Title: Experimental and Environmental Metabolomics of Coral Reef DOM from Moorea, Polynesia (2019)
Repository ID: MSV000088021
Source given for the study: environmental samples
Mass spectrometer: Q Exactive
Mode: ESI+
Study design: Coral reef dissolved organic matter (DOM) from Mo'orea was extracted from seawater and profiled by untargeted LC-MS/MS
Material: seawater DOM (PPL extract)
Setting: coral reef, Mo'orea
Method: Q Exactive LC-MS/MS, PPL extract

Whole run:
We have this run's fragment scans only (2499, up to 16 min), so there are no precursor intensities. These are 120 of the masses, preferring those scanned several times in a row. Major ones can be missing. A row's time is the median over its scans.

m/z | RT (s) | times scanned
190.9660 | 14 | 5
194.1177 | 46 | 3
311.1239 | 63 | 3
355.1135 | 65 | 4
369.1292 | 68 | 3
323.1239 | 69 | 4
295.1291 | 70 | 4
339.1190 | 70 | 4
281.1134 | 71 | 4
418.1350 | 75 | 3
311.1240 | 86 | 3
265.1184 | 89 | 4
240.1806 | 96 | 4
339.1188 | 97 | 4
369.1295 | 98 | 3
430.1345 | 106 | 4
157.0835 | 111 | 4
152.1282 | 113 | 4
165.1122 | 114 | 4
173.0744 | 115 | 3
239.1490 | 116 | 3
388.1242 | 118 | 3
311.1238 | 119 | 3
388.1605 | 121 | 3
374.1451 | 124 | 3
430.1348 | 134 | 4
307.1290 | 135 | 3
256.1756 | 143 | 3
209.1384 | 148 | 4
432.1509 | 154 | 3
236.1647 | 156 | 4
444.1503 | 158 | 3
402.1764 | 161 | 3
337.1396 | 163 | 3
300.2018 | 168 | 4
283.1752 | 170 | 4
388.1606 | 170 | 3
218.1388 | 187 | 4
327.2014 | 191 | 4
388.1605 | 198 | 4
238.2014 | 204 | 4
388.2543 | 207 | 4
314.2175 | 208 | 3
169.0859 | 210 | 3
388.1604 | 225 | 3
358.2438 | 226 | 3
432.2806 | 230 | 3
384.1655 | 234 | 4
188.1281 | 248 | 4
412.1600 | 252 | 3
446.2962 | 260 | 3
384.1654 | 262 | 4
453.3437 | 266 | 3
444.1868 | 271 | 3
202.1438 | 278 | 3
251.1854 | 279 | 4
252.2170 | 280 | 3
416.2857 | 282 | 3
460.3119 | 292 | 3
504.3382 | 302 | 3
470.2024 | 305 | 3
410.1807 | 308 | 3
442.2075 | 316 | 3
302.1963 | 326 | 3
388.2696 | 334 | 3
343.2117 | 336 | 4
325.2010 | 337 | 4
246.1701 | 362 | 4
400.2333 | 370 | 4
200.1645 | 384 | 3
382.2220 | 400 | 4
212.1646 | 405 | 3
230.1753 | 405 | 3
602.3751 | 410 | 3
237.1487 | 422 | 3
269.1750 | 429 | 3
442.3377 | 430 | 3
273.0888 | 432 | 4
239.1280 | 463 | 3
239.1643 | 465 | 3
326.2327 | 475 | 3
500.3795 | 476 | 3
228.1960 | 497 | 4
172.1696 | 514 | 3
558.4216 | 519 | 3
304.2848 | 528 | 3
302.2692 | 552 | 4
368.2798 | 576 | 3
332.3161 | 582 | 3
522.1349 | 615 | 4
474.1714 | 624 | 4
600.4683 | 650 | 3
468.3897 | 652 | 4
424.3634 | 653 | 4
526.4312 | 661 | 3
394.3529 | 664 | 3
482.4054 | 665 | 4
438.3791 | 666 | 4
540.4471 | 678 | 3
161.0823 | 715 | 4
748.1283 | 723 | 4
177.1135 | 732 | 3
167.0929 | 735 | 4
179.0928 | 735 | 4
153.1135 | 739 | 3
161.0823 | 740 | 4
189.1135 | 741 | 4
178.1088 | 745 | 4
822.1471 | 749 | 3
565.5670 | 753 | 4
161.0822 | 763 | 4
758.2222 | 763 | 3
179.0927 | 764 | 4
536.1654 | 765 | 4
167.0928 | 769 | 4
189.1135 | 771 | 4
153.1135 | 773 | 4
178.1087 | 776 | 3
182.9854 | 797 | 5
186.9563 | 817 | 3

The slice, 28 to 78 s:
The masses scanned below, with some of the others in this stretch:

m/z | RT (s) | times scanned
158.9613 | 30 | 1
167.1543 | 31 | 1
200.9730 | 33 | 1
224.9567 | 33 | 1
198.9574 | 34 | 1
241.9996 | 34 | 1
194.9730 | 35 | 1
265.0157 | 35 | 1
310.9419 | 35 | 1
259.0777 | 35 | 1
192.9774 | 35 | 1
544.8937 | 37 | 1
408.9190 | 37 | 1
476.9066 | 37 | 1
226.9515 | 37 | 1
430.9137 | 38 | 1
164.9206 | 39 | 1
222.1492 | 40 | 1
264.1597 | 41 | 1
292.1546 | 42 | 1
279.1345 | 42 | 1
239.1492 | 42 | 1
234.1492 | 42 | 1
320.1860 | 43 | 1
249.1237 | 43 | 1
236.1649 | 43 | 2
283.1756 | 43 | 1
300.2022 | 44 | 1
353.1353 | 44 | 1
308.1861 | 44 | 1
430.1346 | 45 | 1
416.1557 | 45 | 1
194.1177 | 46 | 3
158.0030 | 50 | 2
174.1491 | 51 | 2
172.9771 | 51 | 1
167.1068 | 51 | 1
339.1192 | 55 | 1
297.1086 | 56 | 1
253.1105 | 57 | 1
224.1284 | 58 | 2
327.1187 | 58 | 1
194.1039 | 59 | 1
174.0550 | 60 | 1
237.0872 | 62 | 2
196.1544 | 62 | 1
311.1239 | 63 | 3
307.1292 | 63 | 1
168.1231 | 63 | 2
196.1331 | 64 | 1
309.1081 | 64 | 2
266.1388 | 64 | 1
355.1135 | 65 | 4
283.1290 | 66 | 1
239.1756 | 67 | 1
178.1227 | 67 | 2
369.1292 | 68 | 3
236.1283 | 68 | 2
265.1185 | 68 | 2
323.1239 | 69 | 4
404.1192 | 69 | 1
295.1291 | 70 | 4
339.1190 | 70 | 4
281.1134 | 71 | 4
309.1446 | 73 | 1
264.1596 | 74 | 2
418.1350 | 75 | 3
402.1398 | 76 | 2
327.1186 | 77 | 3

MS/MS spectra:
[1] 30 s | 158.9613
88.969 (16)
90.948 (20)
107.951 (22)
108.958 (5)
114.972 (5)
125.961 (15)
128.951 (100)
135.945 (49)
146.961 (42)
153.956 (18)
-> Reads as salt cluster ion. Estimated probability 0.80.

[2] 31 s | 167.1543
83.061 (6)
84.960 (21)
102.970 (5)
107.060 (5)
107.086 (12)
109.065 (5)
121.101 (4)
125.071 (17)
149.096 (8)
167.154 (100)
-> Ion formula probably C10H19N2+. The call may need more than this one scan.

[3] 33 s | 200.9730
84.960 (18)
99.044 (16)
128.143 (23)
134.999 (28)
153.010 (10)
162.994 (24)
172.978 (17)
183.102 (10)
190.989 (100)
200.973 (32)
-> Reads as calcium adduct ion (CaC8H3NO3+). Estimated probability 0.93.

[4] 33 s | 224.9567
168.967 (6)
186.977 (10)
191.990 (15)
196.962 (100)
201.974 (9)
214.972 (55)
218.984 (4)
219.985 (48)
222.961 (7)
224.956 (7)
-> Reads as inorganic or metal-containing ion. Estimated probability 0.80.

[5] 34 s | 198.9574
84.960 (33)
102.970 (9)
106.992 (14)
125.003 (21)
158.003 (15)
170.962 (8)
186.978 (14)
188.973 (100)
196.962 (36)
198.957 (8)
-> Reads as inorganic or metal-containing ion. This scan alone may not settle the call. Estimated probability 0.78.

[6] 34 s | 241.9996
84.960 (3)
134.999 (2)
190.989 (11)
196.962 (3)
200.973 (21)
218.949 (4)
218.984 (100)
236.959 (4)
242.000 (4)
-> Reads as inorganic or metal-containing ion. Estimated probability 0.80.

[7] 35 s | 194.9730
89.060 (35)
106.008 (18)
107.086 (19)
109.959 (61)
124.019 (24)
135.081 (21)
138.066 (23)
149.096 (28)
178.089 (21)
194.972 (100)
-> Reads as inorganic or metal-containing ion. This scan alone may not settle the call. Estimated probability 0.78.

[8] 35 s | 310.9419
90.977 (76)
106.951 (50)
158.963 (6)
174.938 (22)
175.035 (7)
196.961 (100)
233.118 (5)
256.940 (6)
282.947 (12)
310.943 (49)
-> Reads as inorganic or metal-containing ion. Estimated probability 0.80.

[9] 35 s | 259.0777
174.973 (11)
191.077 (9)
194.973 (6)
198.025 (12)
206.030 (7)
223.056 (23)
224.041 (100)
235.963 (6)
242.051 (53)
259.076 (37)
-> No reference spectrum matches. Formula: undetermined. Losses from the precursor: NH3 to 242.051, H2O + NH3 to 224.041, 2 H2O to 223.056.

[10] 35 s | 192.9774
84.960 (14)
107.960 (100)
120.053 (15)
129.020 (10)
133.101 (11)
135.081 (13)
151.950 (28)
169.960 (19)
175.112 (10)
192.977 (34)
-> Reads as calcium adduct ion (CaC3H4N3O3Na+). This scan alone may not settle the call. Estimated probability 0.74.

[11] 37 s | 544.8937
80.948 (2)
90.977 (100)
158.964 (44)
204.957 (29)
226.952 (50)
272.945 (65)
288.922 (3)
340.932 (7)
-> Reads as inorganic or metal-containing ion. Estimated probability 0.80.

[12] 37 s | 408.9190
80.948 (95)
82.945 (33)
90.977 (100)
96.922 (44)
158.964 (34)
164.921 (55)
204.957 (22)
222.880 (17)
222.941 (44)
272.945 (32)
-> Reads as inorganic or metal-containing ion. Estimated probability 0.80.

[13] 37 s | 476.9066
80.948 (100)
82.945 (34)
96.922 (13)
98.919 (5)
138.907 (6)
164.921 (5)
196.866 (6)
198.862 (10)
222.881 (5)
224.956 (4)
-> Reads as inorganic or metal-containing ion. Estimated probability 0.80.

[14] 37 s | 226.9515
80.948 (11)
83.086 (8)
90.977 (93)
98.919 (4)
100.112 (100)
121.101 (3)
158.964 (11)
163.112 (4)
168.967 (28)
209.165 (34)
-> Reads as salt cluster ion. This scan alone may not settle the call. Estimated probability 0.95.

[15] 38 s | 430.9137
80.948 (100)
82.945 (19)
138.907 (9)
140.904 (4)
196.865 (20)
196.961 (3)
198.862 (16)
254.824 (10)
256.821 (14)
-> Reads as salt cluster ion. Estimated probability 0.80.

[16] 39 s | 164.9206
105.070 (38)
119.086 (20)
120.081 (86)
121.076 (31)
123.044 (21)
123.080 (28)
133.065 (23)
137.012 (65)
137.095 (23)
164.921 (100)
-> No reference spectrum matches. Formula: undetermined.

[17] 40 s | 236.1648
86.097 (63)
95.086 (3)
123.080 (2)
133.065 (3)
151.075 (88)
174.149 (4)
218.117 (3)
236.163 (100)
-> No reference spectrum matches. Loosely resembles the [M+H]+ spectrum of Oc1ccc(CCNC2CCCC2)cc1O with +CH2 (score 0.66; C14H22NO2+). Candidate ion formulas, none certain: C14H22NO2+ 0.88. If right, neutral C14H21NO2, [M+H]+. Under C14H22NO2+: assigned product ions: 151.075 C9H11O2+, 86.097 C5H12N+.

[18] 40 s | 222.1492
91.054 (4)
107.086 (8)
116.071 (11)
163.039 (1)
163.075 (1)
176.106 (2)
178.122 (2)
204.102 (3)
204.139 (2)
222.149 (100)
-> Ion formula probably C13H20NO2+. Estimated probability 0.88.

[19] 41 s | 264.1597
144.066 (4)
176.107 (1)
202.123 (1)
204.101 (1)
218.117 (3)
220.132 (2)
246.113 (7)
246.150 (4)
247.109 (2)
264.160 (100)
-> Composition C15H22NO3+; not identified further. Estimated probability 0.95.

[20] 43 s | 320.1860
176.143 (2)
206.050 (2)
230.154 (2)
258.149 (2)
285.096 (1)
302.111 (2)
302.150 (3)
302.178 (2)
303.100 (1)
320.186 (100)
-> Ion formula probably C18H26NO4+. Estimated probability 0.54.

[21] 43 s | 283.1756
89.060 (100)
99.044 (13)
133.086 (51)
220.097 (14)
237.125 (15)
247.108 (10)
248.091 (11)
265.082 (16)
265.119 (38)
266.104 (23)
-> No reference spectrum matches. Formula: undetermined. By mass alone: 133.086 C6H13O3+, 89.060 C4H9O2+. Possible markers: 133.086 (polyethylene glycol unit), 89.060 (polyethylene glycol unit).

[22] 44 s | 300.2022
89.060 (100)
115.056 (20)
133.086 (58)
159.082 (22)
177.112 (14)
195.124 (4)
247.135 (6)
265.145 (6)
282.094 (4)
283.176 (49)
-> Best structure, with high confidence: Hexaethylene glycol, OCCOCCOCCOCCOCCOCCO (C12H26O7, [M+NH4]+). Estimated probability 0.91. Likely class: Organooxygen compounds.
Possible structures for C12H26O7 [M+NH4]+ (probability): Hexaethylene glycol, OCCOCCOCCOCCOCCOCCO: 0.91; not listed: 0.09

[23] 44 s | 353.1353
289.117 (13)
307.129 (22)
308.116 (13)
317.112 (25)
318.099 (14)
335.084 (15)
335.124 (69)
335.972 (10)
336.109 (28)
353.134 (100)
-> Ion formula probably C16H21N2O7+. Estimated probability 0.60.

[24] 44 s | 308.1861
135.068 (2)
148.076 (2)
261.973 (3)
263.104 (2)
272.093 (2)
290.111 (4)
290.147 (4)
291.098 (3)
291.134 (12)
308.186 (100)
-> Ion formula probably C17H26NO4+. This scan alone may not settle the call.

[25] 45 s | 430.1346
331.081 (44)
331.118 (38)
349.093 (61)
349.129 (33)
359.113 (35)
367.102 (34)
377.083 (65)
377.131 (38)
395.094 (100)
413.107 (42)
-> Peaks explained: 349.093 C17H17O8+, 331.081 C17H15O7+. Likely formula C18H20O11 ([M+NH4]+, ion C18H24NO11+). Estimated probability 0.93.

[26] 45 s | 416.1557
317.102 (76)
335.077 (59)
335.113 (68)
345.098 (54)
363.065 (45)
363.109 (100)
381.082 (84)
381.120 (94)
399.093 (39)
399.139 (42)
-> Fragment formulas: 345.098 C18H17O7+, 335.113 C17H19O7+, 335.077 C16H15O8+, 317.102 C17H17O6+. Likely formula C18H22O10 ([M+NH4]+, ion C18H26NO10+). Estimated probability 0.98.

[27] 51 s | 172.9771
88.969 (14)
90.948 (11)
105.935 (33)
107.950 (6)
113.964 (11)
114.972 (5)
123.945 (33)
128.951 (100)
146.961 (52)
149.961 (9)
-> Reads as inorganic or metal-containing ion. Estimated probability 0.80.

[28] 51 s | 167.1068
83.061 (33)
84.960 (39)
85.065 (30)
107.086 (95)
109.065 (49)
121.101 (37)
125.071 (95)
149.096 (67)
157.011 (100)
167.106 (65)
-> Likely formula C10H14O2 ([M+H]+, ion C10H15O2+). Estimated probability 0.77.

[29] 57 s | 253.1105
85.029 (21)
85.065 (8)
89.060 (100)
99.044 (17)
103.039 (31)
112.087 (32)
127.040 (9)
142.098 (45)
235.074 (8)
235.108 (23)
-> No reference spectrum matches. Formula: undetermined. By mass alone: 142.098 C6H12N3O+, 112.087 C5H10N3+, 103.039 C4H7O3+, 89.060 C4H9O2+, 85.065 C5H9O+. Possible markers: 89.060 (polyethylene glycol unit).

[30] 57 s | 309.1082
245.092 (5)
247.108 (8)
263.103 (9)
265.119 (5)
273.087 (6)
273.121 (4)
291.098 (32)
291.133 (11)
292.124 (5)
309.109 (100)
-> Likely formula C14H16N2O6 ([M+H]+, ion C14H17N2O6+). Estimated probability 0.86.

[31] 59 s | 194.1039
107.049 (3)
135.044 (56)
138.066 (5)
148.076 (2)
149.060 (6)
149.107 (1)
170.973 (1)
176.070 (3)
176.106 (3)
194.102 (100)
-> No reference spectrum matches. Formula: undetermined. By mass alone: 138.066 C6H8N3O+.

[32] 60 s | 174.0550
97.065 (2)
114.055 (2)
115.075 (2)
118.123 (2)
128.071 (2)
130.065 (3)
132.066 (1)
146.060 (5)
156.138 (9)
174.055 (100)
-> Likely formula C10H7NO2 ([M+H]+, ion C10H8NO2+).

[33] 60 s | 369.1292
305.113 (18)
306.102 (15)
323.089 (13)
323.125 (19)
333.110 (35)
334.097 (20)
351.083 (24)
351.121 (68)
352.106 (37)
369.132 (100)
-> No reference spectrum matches. Formula: undetermined. Losses from the precursor: C2H6O to 323.089, CH2O2 + H2O to 305.113.

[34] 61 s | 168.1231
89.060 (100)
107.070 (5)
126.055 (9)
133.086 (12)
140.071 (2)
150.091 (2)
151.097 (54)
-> [M+NH4]+ of C6H14O4, probably Triethylene glycol, OCCOCCOCCO. Estimated probability 0.81. Likely class: Organooxygen compounds.
Possible structures for C6H14O4 [M+NH4]+ (probability): Triethylene glycol, OCCOCCOCCO: 0.81; not listed: 0.19

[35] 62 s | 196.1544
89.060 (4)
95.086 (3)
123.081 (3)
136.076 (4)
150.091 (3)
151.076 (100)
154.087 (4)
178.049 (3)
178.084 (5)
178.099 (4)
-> Ion formula probably C8H22NO4+. This scan alone may not settle the call. Much of the strong signal is not assigned to this ion.

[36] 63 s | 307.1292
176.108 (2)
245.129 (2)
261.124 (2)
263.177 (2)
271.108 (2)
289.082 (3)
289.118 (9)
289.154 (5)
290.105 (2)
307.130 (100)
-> Fragments: 289.118 C15H17N2O4+, 271.108 C15H15N2O3+, 261.124 C14H17N2O3+, 245.129 C14H17N2O2+, 176.108 C11H14NO+. Likely formula C15H18N2O5 ([M+H]+, ion C15H19N2O5+). Estimated probability 0.77.

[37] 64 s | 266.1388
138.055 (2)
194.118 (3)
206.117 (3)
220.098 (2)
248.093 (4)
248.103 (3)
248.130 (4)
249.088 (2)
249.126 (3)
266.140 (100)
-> Fragment formulas: 220.098 C12H14NO3+, 206.117 C12H16NO2+, 194.118 C11H16NO2+, 138.055 C7H8NO2+. Ion formula probably C14H20NO4+. Estimated probability 0.72.

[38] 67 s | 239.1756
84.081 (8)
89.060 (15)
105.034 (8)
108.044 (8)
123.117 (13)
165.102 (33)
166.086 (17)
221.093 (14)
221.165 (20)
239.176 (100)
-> Ion formula probably C13H23N2O2+. Estimated probability 0.88.

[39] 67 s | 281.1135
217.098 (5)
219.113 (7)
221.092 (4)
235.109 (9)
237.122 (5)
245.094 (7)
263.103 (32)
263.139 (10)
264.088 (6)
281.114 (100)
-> Composition C13H17N2O5+; not identified further. This scan alone may not settle the call. Estimated probability 0.98.

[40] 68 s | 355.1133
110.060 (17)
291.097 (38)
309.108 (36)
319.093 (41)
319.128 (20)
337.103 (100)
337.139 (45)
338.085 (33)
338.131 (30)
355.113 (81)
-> Likely formula C15H18N2O8 ([M+H]+, ion C15H19N2O8+). Estimated probability 0.86.

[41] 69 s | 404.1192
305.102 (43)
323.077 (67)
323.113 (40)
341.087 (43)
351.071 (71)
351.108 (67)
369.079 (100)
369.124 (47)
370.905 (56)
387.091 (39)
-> Likely formula C16H18O11 ([M+NH4]+, ion C16H22NO11+). Estimated probability 0.84.

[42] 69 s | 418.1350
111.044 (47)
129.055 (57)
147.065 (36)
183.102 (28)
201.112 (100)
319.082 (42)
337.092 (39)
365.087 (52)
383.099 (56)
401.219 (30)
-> Likely formula C17H20O11 ([M+NH4]+, ion C17H24NO11+). Estimated probability 0.88.

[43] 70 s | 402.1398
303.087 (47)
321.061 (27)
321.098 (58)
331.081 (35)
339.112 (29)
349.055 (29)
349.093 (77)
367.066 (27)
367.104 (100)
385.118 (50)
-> Likely formula C17H20O10 ([M+NH4]+, ion C17H24NO10+). Estimated probability 0.94.

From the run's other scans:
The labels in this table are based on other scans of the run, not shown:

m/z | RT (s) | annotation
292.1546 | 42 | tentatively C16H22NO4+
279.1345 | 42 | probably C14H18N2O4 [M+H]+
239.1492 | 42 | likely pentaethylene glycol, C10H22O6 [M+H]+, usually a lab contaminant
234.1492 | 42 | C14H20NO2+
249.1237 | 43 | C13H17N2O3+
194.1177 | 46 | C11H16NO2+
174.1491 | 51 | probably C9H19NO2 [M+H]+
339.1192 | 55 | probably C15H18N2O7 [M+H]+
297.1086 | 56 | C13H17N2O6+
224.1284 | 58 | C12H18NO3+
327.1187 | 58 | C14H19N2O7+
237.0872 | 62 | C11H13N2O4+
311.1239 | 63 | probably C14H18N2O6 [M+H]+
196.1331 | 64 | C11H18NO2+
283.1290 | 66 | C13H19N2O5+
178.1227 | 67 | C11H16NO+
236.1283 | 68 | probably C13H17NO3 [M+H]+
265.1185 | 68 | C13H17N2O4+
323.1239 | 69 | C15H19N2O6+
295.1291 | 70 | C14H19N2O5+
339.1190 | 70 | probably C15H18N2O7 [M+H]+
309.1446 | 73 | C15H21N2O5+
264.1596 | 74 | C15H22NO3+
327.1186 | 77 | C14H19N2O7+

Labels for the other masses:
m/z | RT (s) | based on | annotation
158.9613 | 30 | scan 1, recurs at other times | probably a salt cluster ion (perhaps background, or a peak's tail)
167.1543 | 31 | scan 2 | tentatively C10H19N2+
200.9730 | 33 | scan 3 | probably a calcium adduct ion
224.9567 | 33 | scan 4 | probably an inorganic or metal-containing ion
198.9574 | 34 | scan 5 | probably an inorganic or metal-containing ion
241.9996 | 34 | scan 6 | probably an inorganic or metal-containing ion
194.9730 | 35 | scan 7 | probably an inorganic or metal-containing ion
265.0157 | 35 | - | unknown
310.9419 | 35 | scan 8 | probably an inorganic or metal-containing ion
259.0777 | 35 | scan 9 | unknown
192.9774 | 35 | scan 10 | probably a calcium adduct ion
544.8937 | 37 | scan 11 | probably an inorganic or metal-containing ion
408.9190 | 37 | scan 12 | probably an inorganic or metal-containing ion
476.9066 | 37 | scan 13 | probably an inorganic or metal-containing ion
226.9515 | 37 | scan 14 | probably a salt cluster ion
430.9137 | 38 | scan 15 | probably a salt cluster ion
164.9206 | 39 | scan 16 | unknown
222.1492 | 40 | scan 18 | tentatively C13H20NO2+
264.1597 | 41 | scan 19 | C15H22NO3+
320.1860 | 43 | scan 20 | tentatively C18H26NO4+
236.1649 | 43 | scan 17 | unknown
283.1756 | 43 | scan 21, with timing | probably [M+H]+ of the molecule that gives 300.2022 (Hexaethylene glycol), usually a lab contaminant
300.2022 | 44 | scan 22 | Hexaethylene glycol, C12H26O7 [M+NH4]+, usually a lab contaminant
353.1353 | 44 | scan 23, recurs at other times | tentatively C16H21N2O7+ (perhaps background, or a peak's tail)
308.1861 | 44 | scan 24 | tentatively C17H26NO4+
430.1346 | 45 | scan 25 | probably C18H20O11 [M+NH4]+
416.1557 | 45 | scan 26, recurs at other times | probably C18H22O10 [M+NH4]+ (perhaps background, or a peak's tail)
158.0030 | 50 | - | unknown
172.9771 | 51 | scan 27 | probably an inorganic or metal-containing ion
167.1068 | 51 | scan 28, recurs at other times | probably C10H14O2 [M+H]+ (perhaps background, or a peak's tail)
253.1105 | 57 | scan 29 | unknown
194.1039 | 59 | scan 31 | unknown
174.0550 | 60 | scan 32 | probably C10H7NO2 [M+H]+
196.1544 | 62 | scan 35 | tentatively C8H22NO4+ (the spectrum may be mixed)
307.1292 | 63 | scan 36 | probably C15H18N2O5 [M+H]+
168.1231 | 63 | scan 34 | likely Triethylene glycol, C6H14O4 [M+NH4]+, usually a lab contaminant
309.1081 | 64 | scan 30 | probably C14H16N2O6 [M+H]+
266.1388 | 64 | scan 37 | tentatively C14H20NO4+
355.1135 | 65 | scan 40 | probably C15H18N2O8 [M+H]+
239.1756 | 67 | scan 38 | tentatively C13H23N2O2+
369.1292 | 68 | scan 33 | unknown
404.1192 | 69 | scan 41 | probably C16H18O11 [M+NH4]+
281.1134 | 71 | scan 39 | probably C13H17N2O5+
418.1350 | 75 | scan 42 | probably C17H20O11 [M+NH4]+
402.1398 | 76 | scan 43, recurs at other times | probably C17H20O10 [M+NH4]+ (perhaps background, or a peak's tail)

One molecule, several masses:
- At 44 s, 2 masses probably come from one molecule, Hexaethylene glycol (C12H26O7), usually a lab contaminant: 300.2022 [M+NH4]+ and 283.1756 [M+H]+.